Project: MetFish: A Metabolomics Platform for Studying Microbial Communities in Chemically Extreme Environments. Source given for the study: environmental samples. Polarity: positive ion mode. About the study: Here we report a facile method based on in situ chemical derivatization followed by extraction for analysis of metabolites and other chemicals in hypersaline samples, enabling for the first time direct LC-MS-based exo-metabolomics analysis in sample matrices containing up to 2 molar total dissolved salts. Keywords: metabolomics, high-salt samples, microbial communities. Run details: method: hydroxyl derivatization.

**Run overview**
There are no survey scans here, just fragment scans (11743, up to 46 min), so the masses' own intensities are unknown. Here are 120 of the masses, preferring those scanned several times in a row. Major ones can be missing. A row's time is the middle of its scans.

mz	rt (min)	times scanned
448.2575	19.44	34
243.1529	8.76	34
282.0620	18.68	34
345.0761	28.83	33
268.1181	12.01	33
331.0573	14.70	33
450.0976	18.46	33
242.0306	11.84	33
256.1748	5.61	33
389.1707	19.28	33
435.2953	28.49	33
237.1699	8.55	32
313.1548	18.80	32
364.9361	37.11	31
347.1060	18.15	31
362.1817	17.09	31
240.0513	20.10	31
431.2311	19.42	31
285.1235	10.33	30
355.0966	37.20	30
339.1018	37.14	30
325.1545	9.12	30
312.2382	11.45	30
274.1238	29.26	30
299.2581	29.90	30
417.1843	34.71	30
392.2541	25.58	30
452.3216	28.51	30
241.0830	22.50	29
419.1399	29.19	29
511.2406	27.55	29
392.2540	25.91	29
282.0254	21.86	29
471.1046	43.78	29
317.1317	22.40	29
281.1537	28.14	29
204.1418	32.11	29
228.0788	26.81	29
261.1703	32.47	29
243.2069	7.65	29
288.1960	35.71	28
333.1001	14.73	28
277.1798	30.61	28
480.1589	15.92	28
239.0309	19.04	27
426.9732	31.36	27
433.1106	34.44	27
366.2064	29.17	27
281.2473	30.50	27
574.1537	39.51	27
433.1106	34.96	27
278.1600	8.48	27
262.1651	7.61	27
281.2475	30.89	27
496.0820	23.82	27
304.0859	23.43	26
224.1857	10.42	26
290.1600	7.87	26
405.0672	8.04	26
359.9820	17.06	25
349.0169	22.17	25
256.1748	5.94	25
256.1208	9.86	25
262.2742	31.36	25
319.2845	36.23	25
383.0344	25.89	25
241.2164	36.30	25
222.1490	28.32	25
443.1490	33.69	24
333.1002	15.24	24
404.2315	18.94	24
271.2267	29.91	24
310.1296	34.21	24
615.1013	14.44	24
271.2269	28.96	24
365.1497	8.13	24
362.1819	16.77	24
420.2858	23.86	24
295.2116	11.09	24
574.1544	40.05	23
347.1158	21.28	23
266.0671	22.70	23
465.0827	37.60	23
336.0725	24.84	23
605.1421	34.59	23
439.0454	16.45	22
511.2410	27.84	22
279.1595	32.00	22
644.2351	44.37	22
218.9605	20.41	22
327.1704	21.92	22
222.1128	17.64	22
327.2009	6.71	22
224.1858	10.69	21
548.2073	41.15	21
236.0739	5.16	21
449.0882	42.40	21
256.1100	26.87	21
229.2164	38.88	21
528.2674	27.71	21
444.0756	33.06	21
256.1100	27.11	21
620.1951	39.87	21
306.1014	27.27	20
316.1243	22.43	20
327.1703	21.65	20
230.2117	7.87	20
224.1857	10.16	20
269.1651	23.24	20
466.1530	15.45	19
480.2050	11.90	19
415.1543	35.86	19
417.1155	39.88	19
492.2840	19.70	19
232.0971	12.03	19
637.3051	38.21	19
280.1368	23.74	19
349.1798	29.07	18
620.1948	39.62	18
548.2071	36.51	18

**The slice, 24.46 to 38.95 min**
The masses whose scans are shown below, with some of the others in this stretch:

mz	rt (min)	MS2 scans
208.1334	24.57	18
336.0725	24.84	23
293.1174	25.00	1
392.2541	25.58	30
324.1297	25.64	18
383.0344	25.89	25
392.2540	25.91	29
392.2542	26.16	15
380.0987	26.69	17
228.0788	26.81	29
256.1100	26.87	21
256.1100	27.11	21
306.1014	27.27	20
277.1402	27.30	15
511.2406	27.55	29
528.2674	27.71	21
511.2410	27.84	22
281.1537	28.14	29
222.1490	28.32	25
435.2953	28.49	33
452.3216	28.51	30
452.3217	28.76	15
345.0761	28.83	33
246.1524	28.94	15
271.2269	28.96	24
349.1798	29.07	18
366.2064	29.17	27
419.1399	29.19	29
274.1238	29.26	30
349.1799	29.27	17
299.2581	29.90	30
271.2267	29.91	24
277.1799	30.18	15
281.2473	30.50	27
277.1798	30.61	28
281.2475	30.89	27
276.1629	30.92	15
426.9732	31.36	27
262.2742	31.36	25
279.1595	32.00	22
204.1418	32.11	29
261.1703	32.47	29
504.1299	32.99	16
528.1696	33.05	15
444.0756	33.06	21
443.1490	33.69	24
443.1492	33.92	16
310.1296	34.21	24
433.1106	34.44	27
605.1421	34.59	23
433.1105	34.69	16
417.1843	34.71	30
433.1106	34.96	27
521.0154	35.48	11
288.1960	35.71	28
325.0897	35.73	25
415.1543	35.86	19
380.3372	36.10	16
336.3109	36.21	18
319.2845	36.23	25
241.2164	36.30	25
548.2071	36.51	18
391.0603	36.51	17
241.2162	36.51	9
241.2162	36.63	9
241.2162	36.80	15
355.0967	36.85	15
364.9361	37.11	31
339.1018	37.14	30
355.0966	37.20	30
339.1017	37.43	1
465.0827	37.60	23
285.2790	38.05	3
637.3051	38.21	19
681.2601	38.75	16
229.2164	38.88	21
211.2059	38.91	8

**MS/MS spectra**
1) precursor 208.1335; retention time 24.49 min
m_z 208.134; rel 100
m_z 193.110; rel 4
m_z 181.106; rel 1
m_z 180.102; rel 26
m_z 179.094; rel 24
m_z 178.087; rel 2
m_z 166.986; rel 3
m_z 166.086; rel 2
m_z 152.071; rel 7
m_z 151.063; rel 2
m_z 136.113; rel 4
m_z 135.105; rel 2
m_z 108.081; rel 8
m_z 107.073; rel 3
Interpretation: Level 3: related to the [M+H]+ ion of m-Cumenyl methylcarbamate, CNC(=O)Oc1cccc(C(C)C)c1, with +CH2 (+14.0157 Da). (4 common, 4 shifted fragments) Formula C12H17NO2, [M+H]+. The link is tentative.
Peak formulas, by exact mass: m/z 208.134 C12H18NO2+ precursor; m/z 193.110 C11H15NO2+•; m/z 180.102 C10H14NO2+; m/z 179.094 C10H13NO2+•; m/z 178.087 C10H12NO2+; m/z 166.086 C9H12NO2+; m/z 136.113 C9H14N+; m/z 107.073 C7H9N+•

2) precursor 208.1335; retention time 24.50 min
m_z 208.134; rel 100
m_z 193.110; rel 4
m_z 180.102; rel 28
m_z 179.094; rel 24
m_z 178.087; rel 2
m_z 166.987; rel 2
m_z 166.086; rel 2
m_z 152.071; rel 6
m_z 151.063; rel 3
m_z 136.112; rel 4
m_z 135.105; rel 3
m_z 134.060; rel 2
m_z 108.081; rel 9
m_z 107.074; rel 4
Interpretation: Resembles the [M+H]+ spectrum of m-Cumenyl methylcarbamate (CNC(=O)Oc1cccc(C(C)C)c1, m/z 194.1176); the precursor differs by +CH2. (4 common, 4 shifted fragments) Formula C12H17NO2, [M+H]+. The scaffold is a hypothesis.
Peak formulas, by exact mass: m/z 208.134 C12H18NO2+ precursor; m/z 193.110 C11H15NO2+•; m/z 180.102 C10H14NO2+; m/z 179.094 C10H13NO2+•; m/z 178.087 C10H12NO2+; m/z 166.086 C9H12NO2+; m/z 136.112 C9H14N+; m/z 135.105 C9H13N+•; m/z 134.060 C8H8NO+; m/z 107.074 C7H9N+•

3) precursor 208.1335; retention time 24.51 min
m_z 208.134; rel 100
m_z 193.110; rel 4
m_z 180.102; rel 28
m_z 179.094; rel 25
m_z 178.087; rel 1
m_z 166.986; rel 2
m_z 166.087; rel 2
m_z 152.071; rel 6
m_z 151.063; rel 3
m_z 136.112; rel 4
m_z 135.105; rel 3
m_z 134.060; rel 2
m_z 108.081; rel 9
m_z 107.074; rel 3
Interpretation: Level 3: related to the [M+H]+ ion of m-Cumenyl methylcarbamate, CNC(=O)Oc1cccc(C(C)C)c1, with +CH2 (+14.0157 Da). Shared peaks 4, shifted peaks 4. That gives C12H17NO2 ([M+H]+). Likely change: one more CH2 (methylated form or homolog). Treat the relationship as a lead only.
Peak formulas, by exact mass: m/z 208.134 C12H18NO2+ precursor; m/z 193.110 C11H15NO2+•; m/z 180.102 C10H14NO2+; m/z 179.094 C10H13NO2+•; m/z 178.087 C10H12NO2+; m/z 166.087 C9H12NO2+; m/z 136.112 C9H14N+; m/z 134.060 C8H8NO+; m/z 107.074 C7H9N+•

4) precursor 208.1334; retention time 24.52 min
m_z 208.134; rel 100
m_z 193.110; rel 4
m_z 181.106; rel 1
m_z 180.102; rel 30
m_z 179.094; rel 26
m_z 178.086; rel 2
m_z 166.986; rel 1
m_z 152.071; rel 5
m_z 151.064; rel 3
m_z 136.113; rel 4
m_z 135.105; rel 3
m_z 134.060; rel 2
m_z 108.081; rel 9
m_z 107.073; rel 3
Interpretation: Level 3: related to the [M+H]+ ion of m-Cumenyl methylcarbamate, CNC(=O)Oc1cccc(C(C)C)c1, with +CH2 (+14.0157 Da). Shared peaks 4, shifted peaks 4. Formula C12H17NO2, [M+H]+. Reads as one more CH2 (methylated form or homolog). The link is tentative.
Peak formulas, by exact mass: m/z 208.134 C12H18NO2+ precursor; m/z 193.110 C11H15NO2+•; m/z 180.102 C10H14NO2+; m/z 179.094 C10H13NO2+•; m/z 136.113 C9H14N+; m/z 134.060 C8H8NO+; m/z 107.073 C7H9N+•

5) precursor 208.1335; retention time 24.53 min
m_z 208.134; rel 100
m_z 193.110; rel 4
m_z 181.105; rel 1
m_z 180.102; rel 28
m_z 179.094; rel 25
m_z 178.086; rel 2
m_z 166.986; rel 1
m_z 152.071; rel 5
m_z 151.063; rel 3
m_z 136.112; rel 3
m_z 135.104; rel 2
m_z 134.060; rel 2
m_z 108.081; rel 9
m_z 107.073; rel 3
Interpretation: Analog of m-Cumenyl methylcarbamate (CNC(=O)Oc1cccc(C(C)C)c1); mass difference +14.0157, +CH2. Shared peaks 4, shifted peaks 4. That gives C12H17NO2 ([M+H]+). Suggests one more CH2 (methylated form or homolog). The scaffold is a hypothesis.
Peak formulas, by exact mass: m/z 208.134 C12H18NO2+ precursor; m/z 193.110 C11H15NO2+•; m/z 180.102 C10H14NO2+; m/z 179.094 C10H13NO2+•; m/z 178.086 C10H12NO2+; m/z 151.063 C8H9NO2+•; m/z 136.112 C9H14N+; m/z 134.060 C8H8NO+; m/z 107.073 C7H9N+•

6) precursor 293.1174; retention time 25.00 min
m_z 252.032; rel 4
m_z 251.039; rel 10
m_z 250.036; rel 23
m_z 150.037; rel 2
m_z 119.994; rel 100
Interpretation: Ion formula probably C12H25N2S3+.
Candidates for C12H24N2S3 [M+H]+, with the chance of each: 0.19 CCCCN(CCCC)C(=S)SC(=S)N(C)C (in silico); 0.81 none of these
Peak formulas, by exact mass: m/z 119.994 C3H6NS2+

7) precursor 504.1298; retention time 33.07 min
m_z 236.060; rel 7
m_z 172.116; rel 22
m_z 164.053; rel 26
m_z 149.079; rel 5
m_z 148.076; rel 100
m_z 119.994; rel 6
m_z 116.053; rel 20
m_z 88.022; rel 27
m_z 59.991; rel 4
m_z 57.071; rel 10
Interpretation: The ion is best explained as C21H23FN7O3S2+.
Peak formulas, by exact mass: m/z 172.116 C9H18NS+; m/z 119.994 C3H6NS2+; m/z 116.053 C5H10NS+; m/z 88.022 C3H6NS+; m/z 59.991 CH2NS+; m/z 57.071 C4H9+

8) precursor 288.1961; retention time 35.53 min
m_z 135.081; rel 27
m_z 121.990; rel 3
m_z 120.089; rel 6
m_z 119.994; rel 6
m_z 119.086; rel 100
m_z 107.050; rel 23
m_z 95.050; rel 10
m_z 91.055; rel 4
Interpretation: Composition C18H26NO2+; not identified further. Class: Benzene and substituted derivatives.
Peak formulas, by exact mass: m/z 135.081 C9H11O+; m/z 119.086 C9H11+; m/z 107.050 C7H7O+; m/z 95.050 C6H7O+; m/z 91.055 C7H7+

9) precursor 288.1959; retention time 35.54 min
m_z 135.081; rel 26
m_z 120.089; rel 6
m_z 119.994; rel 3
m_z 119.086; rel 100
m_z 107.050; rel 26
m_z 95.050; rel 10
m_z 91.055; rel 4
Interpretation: Composition C18H26NO2+; not identified further.
Peak formulas, by exact mass: m/z 135.081 C9H11O+; m/z 119.086 C9H11+; m/z 107.050 C7H7O+; m/z 95.050 C6H7O+; m/z 91.055 C7H7+

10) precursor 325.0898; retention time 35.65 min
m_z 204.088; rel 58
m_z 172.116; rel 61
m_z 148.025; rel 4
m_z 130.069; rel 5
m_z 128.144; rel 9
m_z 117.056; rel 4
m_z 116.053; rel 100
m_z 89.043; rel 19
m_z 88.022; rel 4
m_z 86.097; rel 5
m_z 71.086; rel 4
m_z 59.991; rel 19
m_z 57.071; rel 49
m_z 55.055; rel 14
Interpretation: Low-mass fragments fit 57.071 C4H9+, 55.055 C4H7+.

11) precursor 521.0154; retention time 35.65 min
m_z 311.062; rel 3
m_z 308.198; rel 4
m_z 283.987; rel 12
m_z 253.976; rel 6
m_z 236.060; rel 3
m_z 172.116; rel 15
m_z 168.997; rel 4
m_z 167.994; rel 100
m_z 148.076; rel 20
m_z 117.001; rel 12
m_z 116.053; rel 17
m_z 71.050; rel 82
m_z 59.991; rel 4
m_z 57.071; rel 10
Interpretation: Low-mass fragments fit 71.050 C4H7O+, 57.071 C4H9+.

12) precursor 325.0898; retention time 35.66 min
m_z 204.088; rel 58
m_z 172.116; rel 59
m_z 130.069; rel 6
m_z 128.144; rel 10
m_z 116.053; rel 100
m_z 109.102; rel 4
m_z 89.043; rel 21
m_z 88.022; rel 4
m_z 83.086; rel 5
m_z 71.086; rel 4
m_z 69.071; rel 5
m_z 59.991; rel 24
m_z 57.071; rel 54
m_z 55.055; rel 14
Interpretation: Low-mass fragments fit 57.071 C4H9+, 55.055 C4H7+.

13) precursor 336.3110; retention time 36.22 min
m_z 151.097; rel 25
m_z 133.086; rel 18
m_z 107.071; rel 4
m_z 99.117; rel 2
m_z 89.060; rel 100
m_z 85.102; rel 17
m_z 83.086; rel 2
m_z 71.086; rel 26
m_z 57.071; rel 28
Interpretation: Triethylene Glycol Monododecyl Ether, CCCCCCCCCCCCOCCOCCOCCO or a close isomer (C18H38O4, [M+NH4]+).
Candidates for C18H38O4 [M+NH4]+, with the chance of each: 0.38 Triethylene Glycol Monododecyl Ether, CCCCCCCCCCCCOCCOCCOCCO; 0.62 none of these
Peak formulas, by exact mass: m/z 151.097 C6H15O4+; m/z 107.071 C4H11O3+; m/z 85.102 C6H13+; m/z 71.086 C5H11+; m/z 57.071 C4H9+

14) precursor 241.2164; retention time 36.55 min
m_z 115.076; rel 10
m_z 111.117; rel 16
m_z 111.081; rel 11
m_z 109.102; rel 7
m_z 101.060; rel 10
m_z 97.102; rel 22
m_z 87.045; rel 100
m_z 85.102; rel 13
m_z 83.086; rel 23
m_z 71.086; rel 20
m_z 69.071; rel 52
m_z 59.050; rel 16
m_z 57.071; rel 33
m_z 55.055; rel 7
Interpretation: C15H29O2+; most likely C15H28O2 as [M+H]+. No structure assigned.
Peak formulas, by exact mass: m/z 115.076 C6H11O2+; m/z 111.117 C8H15+; m/z 111.081 C7H11O+; m/z 109.102 C8H13+; m/z 101.060 C5H9O2+; m/z 97.102 C7H13+; m/z 87.045 C4H7O2+; m/z 85.102 C6H13+; m/z 83.086 C6H11+; m/z 71.086 C5H11+; m/z 69.071 C5H9+; m/z 59.050 C3H7O+; m/z 57.071 C4H9+; m/z 55.055 C4H7+

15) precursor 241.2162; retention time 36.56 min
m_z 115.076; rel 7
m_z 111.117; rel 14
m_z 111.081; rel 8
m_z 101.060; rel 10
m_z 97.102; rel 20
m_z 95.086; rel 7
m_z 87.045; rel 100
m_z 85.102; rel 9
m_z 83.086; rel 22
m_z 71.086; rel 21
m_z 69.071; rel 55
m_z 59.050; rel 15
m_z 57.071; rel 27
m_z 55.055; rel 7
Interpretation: C15H29O2+; most likely C15H28O2 as [M+H]+. No structure assigned.
Peak formulas, by exact mass: m/z 115.076 C6H11O2+; m/z 111.117 C8H15+; m/z 111.081 C7H11O+; m/z 101.060 C5H9O2+; m/z 97.102 C7H13+; m/z 95.086 C7H11+; m/z 87.045 C4H7O2+; m/z 85.102 C6H13+; m/z 83.086 C6H11+; m/z 71.086 C5H11+; m/z 69.071 C5H9+; m/z 59.050 C3H7O+; m/z 57.071 C4H9+; m/z 55.055 C4H7+

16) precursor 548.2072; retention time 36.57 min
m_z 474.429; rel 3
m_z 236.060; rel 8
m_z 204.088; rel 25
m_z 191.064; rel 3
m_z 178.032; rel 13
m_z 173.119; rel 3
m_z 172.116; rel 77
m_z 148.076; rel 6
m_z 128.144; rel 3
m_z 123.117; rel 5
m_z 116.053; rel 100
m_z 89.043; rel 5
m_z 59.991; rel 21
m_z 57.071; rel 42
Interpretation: Best formula C25H28F3N7O2S as [M+H]+; not identified further.
Peak formulas, by exact mass: m/z 236.060 C9H7FN5O2+; m/z 204.088 C9H11F3N2+•; m/z 172.116 C9H18NS+; m/z 123.117 C9H15+; m/z 116.053 C5H10NS+; m/z 89.043 C4H9S+; m/z 59.991 CH2NS+; m/z 57.071 C4H9+

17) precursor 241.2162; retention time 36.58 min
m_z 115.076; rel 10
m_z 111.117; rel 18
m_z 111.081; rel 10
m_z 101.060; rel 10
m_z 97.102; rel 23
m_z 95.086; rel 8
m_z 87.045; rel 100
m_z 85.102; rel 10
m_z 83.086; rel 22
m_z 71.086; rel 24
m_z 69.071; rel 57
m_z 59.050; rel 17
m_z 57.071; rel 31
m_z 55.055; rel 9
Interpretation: C15H29O2+; most likely C15H28O2 as [M+H]+. No structure assigned.
Peak formulas, by exact mass: m/z 115.076 C6H11O2+; m/z 111.117 C8H15+; m/z 111.081 C7H11O+; m/z 101.060 C5H9O2+; m/z 97.102 C7H13+; m/z 95.086 C7H11+; m/z 87.045 C4H7O2+; m/z 85.102 C6H13+; m/z 83.086 C6H11+; m/z 71.086 C5H11+; m/z 69.071 C5H9+; m/z 59.050 C3H7O+; m/z 57.071 C4H9+; m/z 55.055 C4H7+

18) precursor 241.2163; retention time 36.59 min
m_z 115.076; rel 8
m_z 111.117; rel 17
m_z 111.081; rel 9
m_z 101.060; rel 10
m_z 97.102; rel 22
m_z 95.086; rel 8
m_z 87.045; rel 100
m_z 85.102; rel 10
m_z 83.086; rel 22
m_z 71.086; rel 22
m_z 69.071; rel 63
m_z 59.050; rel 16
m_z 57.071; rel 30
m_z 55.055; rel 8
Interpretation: C15H29O2+; most likely C15H28O2 as [M+H]+. No structure assigned.
Peak formulas, by exact mass: m/z 115.076 C6H11O2+; m/z 111.117 C8H15+; m/z 111.081 C7H11O+; m/z 101.060 C5H9O2+; m/z 97.102 C7H13+; m/z 95.086 C7H11+; m/z 87.045 C4H7O2+; m/z 85.102 C6H13+; m/z 83.086 C6H11+; m/z 71.086 C5H11+; m/z 69.071 C5H9+; m/z 59.050 C3H7O+; m/z 57.071 C4H9+; m/z 55.055 C4H7+

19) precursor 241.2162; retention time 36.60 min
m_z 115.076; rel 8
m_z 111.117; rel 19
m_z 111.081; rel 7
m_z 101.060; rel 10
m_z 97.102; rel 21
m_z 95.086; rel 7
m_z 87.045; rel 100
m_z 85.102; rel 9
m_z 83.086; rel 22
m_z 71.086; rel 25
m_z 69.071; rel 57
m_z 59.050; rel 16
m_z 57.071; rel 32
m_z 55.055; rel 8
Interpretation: C15H29O2+; most likely C15H28O2 as [M+H]+. No structure assigned.
Peak formulas, by exact mass: m/z 115.076 C6H11O2+; m/z 111.117 C8H15+; m/z 111.081 C7H11O+; m/z 101.060 C5H9O2+; m/z 97.102 C7H13+; m/z 95.086 C7H11+; m/z 87.045 C4H7O2+; m/z 85.102 C6H13+; m/z 83.086 C6H11+; m/z 71.086 C5H11+; m/z 69.071 C5H9+; m/z 59.050 C3H7O+; m/z 57.071 C4H9+; m/z 55.055 C4H7+

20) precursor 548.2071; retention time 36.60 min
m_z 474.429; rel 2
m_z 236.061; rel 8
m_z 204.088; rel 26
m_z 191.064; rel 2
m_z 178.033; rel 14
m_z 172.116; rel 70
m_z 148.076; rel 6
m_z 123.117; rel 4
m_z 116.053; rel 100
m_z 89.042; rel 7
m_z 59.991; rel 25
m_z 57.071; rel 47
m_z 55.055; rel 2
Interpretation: Level 4: C25H28F3N7O2S | [M+H]+.
Peak formulas, by exact mass: m/z 236.061 C9H10N5OS+; m/z 204.088 C9H11F3N2+•; m/z 178.033 C9H8NOS+; m/z 172.116 C9H18NS+; m/z 123.117 C9H15+; m/z 116.053 C5H10NS+; m/z 89.042 C4H9S+; m/z 59.991 CH2NS+; m/z 57.071 C4H9+

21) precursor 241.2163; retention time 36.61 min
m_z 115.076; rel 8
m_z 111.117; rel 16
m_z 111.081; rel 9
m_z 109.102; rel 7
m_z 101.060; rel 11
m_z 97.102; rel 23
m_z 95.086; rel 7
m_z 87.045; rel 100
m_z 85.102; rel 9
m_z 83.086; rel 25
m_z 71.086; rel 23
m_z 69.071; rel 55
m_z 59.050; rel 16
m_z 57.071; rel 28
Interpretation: C15H29O2+; most likely C15H28O2 as [M+H]+. No structure assigned.
Peak formulas, by exact mass: m/z 115.076 C6H11O2+; m/z 111.117 C8H15+; m/z 111.081 C7H11O+; m/z 109.102 C8H13+; m/z 101.060 C5H9O2+; m/z 97.102 C7H13+; m/z 95.086 C7H11+; m/z 87.045 C4H7O2+; m/z 85.102 C6H13+; m/z 83.086 C6H11+; m/z 71.086 C5H11+; m/z 69.071 C5H9+; m/z 59.050 C3H7O+; m/z 57.071 C4H9+

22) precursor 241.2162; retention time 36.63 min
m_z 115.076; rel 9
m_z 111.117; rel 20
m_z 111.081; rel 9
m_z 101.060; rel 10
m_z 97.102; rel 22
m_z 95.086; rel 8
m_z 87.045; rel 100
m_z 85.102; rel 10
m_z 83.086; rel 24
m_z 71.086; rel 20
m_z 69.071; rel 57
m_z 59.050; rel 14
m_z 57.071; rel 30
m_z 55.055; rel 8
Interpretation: C15H29O2+; most likely C15H28O2 as [M+H]+. No structure assigned.
Peak formulas, by exact mass: m/z 115.076 C6H11O2+; m/z 111.117 C8H15+; m/z 111.081 C7H11O+; m/z 101.060 C5H9O2+; m/z 97.102 C7H13+; m/z 95.086 C7H11+; m/z 87.045 C4H7O2+; m/z 85.102 C6H13+; m/z 83.086 C6H11+; m/z 71.086 C5H11+; m/z 69.071 C5H9+; m/z 59.050 C3H7O+; m/z 57.071 C4H9+; m/z 55.055 C4H7+

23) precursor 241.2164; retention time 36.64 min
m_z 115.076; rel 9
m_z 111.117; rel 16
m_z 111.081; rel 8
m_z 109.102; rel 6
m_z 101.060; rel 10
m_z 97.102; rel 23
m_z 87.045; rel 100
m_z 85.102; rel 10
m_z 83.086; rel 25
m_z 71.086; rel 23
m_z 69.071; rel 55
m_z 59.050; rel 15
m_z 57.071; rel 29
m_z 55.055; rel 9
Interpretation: C15H29O2+; most likely C15H28O2 as [M+H]+. No structure assigned.
Peak formulas, by exact mass: m/z 115.076 C6H11O2+; m/z 111.117 C8H15+; m/z 111.081 C7H11O+; m/z 109.102 C8H13+; m/z 101.060 C5H9O2+; m/z 97.102 C7H13+; m/z 87.045 C4H7O2+; m/z 85.102 C6H13+; m/z 83.086 C6H11+; m/z 71.086 C5H11+; m/z 69.071 C5H9+; m/z 59.050 C3H7O+; m/z 57.071 C4H9+; m/z 55.055 C4H7+

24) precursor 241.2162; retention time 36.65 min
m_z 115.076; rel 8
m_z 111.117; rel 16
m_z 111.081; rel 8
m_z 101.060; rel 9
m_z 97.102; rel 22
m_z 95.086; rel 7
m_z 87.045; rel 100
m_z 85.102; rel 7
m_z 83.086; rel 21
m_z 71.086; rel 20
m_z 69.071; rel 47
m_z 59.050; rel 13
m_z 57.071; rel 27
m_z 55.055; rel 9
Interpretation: Composition C15H29O2+; not identified further.
Peak formulas, by exact mass: m/z 115.076 C6H11O2+; m/z 111.117 C8H15+; m/z 111.081 C7H11O+; m/z 101.060 C5H9O2+; m/z 97.102 C7H13+; m/z 95.086 C7H11+; m/z 87.045 C4H7O2+; m/z 85.102 C6H13+; m/z 83.086 C6H11+; m/z 71.086 C5H11+; m/z 69.071 C5H9+; m/z 59.050 C3H7O+; m/z 57.071 C4H9+; m/z 55.055 C4H7+

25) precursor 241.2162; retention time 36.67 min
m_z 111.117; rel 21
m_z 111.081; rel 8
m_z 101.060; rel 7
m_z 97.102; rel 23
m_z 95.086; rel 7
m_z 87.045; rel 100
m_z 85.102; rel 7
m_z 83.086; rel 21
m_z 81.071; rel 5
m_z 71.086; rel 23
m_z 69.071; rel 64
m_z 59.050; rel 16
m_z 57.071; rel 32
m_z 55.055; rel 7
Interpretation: C15H29O2+; most likely C15H28O2 as [M+H]+. No structure assigned.
Peak formulas, by exact mass: m/z 111.117 C8H15+; m/z 111.081 C7H11O+; m/z 101.060 C5H9O2+; m/z 97.102 C7H13+; m/z 95.086 C7H11+; m/z 87.045 C4H7O2+; m/z 85.102 C6H13+; m/z 83.086 C6H11+; m/z 81.071 C6H9+; m/z 71.086 C5H11+; m/z 69.071 C5H9+; m/z 59.050 C3H7O+; m/z 57.071 C4H9+; m/z 55.055 C4H7+

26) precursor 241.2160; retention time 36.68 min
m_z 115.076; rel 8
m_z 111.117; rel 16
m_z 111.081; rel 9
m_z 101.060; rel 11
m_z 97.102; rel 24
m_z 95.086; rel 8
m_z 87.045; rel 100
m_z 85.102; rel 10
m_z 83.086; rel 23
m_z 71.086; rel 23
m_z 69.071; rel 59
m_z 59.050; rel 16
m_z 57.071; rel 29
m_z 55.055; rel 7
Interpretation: C15H29O2+; most likely C15H28O2 as [M+H]+. No structure assigned.
Peak formulas, by exact mass: m/z 115.076 C6H11O2+; m/z 111.117 C8H15+; m/z 111.081 C7H11O+; m/z 101.060 C5H9O2+; m/z 97.102 C7H13+; m/z 95.086 C7H11+; m/z 87.045 C4H7O2+; m/z 85.102 C6H13+; m/z 83.086 C6H11+; m/z 71.086 C5H11+; m/z 69.071 C5H9+; m/z 59.050 C3H7O+; m/z 57.071 C4H9+; m/z 55.055 C4H7+

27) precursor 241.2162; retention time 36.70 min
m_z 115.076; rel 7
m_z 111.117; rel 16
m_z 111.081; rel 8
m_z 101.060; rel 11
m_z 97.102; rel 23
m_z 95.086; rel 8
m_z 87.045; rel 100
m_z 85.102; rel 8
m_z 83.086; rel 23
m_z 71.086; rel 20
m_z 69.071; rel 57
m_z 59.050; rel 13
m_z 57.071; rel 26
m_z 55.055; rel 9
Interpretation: C15H29O2+; most likely C15H28O2 as [M+H]+. No structure assigned.
Peak formulas, by exact mass: m/z 115.076 C6H11O2+; m/z 111.117 C8H15+; m/z 111.081 C7H11O+; m/z 101.060 C5H9O2+; m/z 97.102 C7H13+; m/z 95.086 C7H11+; m/z 87.045 C4H7O2+; m/z 85.102 C6H13+; m/z 83.086 C6H11+; m/z 71.086 C5H11+; m/z 69.071 C5H9+; m/z 59.050 C3H7O+; m/z 57.071 C4H9+; m/z 55.055 C4H7+

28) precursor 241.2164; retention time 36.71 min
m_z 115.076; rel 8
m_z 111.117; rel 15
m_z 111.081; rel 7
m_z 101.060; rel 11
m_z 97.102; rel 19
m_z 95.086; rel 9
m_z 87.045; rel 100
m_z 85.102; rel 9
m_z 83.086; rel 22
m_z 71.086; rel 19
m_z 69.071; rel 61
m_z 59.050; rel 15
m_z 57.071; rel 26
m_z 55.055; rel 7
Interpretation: C15H29O2+; most likely C15H28O2 as [M+H]+. No structure assigned.
Peak formulas, by exact mass: m/z 115.076 C6H11O2+; m/z 111.117 C8H15+; m/z 111.081 C7H11O+; m/z 101.060 C5H9O2+; m/z 97.102 C7H13+; m/z 95.086 C7H11+; m/z 87.045 C4H7O2+; m/z 85.102 C6H13+; m/z 83.086 C6H11+; m/z 71.086 C5H11+; m/z 69.071 C5H9+; m/z 59.050 C3H7O+; m/z 57.071 C4H9+; m/z 55.055 C4H7+

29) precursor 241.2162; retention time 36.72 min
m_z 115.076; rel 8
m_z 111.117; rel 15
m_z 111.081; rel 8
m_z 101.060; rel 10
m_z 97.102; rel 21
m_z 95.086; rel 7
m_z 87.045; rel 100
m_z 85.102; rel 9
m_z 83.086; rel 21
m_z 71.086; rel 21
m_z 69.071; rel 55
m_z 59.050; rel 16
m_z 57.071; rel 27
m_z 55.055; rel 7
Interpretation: C15H29O2+; most likely C15H28O2 as [M+H]+. No structure assigned.
Peak formulas, by exact mass: m/z 115.076 C6H11O2+; m/z 111.117 C8H15+; m/z 111.081 C7H11O+; m/z 101.060 C5H9O2+; m/z 97.102 C7H13+; m/z 95.086 C7H11+; m/z 87.045 C4H7O2+; m/z 85.102 C6H13+; m/z 83.086 C6H11+; m/z 71.086 C5H11+; m/z 69.071 C5H9+; m/z 59.050 C3H7O+; m/z 57.071 C4H9+; m/z 55.055 C4H7+

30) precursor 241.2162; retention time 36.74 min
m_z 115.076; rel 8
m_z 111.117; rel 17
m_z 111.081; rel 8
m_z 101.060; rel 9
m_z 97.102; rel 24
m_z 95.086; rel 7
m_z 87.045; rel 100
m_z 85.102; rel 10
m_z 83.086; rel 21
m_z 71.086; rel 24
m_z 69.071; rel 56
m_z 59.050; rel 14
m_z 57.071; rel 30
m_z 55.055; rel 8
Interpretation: C15H29O2+; most likely C15H28O2 as [M+H]+. No structure assigned.
Peak formulas, by exact mass: m/z 115.076 C6H11O2+; m/z 111.117 C8H15+; m/z 111.081 C7H11O+; m/z 101.060 C5H9O2+; m/z 97.102 C7H13+; m/z 95.086 C7H11+; m/z 87.045 C4H7O2+; m/z 85.102 C6H13+; m/z 83.086 C6H11+; m/z 71.086 C5H11+; m/z 69.071 C5H9+; m/z 59.050 C3H7O+; m/z 57.071 C4H9+; m/z 55.055 C4H7+

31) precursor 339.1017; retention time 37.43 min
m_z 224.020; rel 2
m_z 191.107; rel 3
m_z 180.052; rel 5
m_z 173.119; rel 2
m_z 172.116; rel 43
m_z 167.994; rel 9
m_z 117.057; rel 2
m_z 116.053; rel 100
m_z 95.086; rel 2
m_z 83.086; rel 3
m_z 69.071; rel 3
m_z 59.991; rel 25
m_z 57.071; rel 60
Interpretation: C16H23N2S3+; most likely C16H22N2S3 as [M+H]+. No structure assigned. Class: Benzothiazoles.
Peak formulas, by exact mass: m/z 172.116 C9H18NS+; m/z 167.994 C7H6NS2+; m/z 116.053 C5H10NS+; m/z 59.991 CH2NS+; m/z 57.071 C4H9+

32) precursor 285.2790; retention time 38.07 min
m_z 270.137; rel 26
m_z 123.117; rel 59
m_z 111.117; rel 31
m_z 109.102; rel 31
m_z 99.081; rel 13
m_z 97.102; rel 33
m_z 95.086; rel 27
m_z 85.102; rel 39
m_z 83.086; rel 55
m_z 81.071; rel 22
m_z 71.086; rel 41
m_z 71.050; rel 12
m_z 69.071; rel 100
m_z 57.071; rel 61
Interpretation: C18H37O2+; most likely C18H36O2 as [M+H]+. No structure assigned.
Peak formulas, by exact mass: m/z 123.117 C9H15+; m/z 111.117 C8H15+; m/z 109.102 C8H13+; m/z 99.081 C6H11O+; m/z 97.102 C7H13+; m/z 95.086 C7H11+; m/z 85.102 C6H13+; m/z 83.086 C6H11+; m/z 81.071 C6H9+; m/z 71.086 C5H11+; m/z 71.050 C4H7O+; m/z 69.071 C5H9+; m/z 57.071 C4H9+

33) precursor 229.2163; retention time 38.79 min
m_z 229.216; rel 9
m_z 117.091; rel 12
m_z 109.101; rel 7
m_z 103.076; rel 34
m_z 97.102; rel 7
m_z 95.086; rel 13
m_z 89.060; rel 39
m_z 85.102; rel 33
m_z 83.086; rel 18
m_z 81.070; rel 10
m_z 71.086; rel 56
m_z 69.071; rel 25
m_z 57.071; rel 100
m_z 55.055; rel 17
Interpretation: C14H28O2, [M+H]+: Myristic acid or an isomer (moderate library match). CCCCCCCCCCCCCC(=O)O Lipid shorthand: FA 14:0. Alternative with the same formula: FA 14:0.
Peak formulas, by exact mass: m/z 229.216 C14H29O2+ precursor; m/z 103.076 C5H11O2+; m/z 97.102 C7H13+; m/z 95.086 C7H11+; m/z 85.102 C6H13+; m/z 83.086 C6H11+; m/z 81.070 C6H9+; m/z 71.086 C5H11+; m/z 69.071 C5H9+; m/z 57.071 C4H9+; m/z 55.055 C4H7+

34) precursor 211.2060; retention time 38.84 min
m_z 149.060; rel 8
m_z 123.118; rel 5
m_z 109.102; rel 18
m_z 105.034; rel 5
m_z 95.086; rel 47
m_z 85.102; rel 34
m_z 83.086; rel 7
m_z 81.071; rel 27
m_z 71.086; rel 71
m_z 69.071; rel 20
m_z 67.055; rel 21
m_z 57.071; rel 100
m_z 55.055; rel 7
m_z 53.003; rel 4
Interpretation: Appears at about the same time as scan 33, and together they fit one molecule, C14H28O2, as [M+H]+ there and [M+H-H2O]+ here. So this ion is probably C14H27O+.
Peak formulas, by exact mass: m/z 123.118 C9H15+; m/z 109.102 C8H13+; m/z 95.086 C7H11+; m/z 85.102 C6H13+; m/z 83.086 C6H11+; m/z 81.071 C6H9+; m/z 71.086 C5H11+; m/z 69.071 C5H9+; m/z 67.055 C5H7+; m/z 57.071 C4H9+; m/z 55.055 C4H7+

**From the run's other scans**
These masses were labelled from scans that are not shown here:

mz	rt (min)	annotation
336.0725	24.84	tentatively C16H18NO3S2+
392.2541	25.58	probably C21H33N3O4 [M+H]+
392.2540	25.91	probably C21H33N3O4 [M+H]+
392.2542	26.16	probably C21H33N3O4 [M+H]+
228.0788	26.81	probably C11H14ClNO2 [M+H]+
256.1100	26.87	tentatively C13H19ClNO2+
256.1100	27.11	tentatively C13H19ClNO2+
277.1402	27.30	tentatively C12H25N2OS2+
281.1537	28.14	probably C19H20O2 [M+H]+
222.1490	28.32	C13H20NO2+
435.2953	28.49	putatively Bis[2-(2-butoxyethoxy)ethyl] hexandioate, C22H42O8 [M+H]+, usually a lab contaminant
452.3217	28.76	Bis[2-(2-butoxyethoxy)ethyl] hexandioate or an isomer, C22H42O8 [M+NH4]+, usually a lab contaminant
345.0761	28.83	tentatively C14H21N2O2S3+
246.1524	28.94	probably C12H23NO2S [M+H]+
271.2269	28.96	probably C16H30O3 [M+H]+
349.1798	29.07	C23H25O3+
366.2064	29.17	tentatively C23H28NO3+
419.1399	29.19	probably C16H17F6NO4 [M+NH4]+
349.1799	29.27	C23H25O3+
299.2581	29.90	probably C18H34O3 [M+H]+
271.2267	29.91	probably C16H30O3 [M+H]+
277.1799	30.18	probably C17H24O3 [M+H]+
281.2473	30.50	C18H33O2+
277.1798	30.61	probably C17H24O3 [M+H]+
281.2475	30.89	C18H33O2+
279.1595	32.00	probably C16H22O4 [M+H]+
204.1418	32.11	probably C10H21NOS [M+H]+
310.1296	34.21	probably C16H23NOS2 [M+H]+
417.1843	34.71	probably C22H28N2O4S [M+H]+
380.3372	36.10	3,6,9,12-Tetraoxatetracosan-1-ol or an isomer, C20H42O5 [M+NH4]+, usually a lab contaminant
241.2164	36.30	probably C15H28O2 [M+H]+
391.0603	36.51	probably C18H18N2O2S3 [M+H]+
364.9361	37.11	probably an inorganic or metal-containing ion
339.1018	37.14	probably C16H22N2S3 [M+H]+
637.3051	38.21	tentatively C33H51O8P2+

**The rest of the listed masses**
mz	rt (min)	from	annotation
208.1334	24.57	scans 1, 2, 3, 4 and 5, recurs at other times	probably C12H17NO2 [M+H]+ (perhaps background, or a peak's tail)
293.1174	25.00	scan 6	tentatively C12H25N2S3+
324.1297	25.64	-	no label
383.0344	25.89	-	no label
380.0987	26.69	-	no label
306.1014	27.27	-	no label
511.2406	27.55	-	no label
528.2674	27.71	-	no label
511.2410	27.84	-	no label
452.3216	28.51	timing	probably [M+NH4]+ of the molecule that gives 435.2953 (putatively Bis[2-(2-butoxyethoxy)ethyl] hexandioate), usually a lab contaminant
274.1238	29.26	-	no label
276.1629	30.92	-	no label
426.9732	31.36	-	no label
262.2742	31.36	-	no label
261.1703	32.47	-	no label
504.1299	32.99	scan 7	C21H23FN7O3S2+
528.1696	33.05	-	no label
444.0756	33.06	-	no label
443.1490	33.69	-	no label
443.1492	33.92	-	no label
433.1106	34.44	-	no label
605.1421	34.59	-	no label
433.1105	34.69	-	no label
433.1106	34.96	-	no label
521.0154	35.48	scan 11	no label
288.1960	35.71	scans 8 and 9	C18H26NO2+
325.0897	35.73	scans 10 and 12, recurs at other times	no label (perhaps background, or a peak's tail)
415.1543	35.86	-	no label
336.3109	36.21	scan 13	Triethylene Glycol Monododecyl Ether or an isomer, C18H38O4 [M+NH4]+, usually a lab contaminant
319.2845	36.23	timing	probably [M+H]+ of the molecule that gives 336.3109 (Triethylene Glycol Monododecyl Ether or an isomer), usually a lab contaminant
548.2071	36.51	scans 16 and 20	probably C25H28F3N7O2S [M+H]+
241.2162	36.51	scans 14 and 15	probably C15H28O2 [M+H]+
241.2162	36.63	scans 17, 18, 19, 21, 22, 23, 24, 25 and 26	probably C15H28O2 [M+H]+
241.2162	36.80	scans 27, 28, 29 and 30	probably C15H28O2 [M+H]+
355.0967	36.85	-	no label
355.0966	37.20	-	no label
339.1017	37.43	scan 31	probably C16H22N2S3 [M+H]+
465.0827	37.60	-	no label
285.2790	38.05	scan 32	probably C18H36O2 [M+H]+
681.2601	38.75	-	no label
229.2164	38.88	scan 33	tentatively Myristic acid or an isomer, C14H28O2 [M+H]+
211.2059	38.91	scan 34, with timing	probably [M+H-H2O]+ of the molecule that gives 229.2164 (tentatively Myristic acid or an isomer)

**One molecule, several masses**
- At 28.49 min, 2 masses probably come from one molecule, putatively Bis[2-(2-butoxyethoxy)ethyl] hexandioate (C22H42O8), usually a lab contaminant: 435.2953 [M+H]+ and 452.3216 [M+NH4]+.
- At 36.21 min, 2 masses probably come from one molecule, Triethylene Glycol Monododecyl Ether or an isomer (C18H38O4), usually a lab contaminant: 336.3109 [M+NH4]+ and 319.2845 [M+H]+.
- At 38.88 min, 2 masses probably come from one molecule, tentatively Myristic acid or an isomer (C14H28O2): 229.2164 [M+H]+ and 211.2059 [M+H-H2O]+.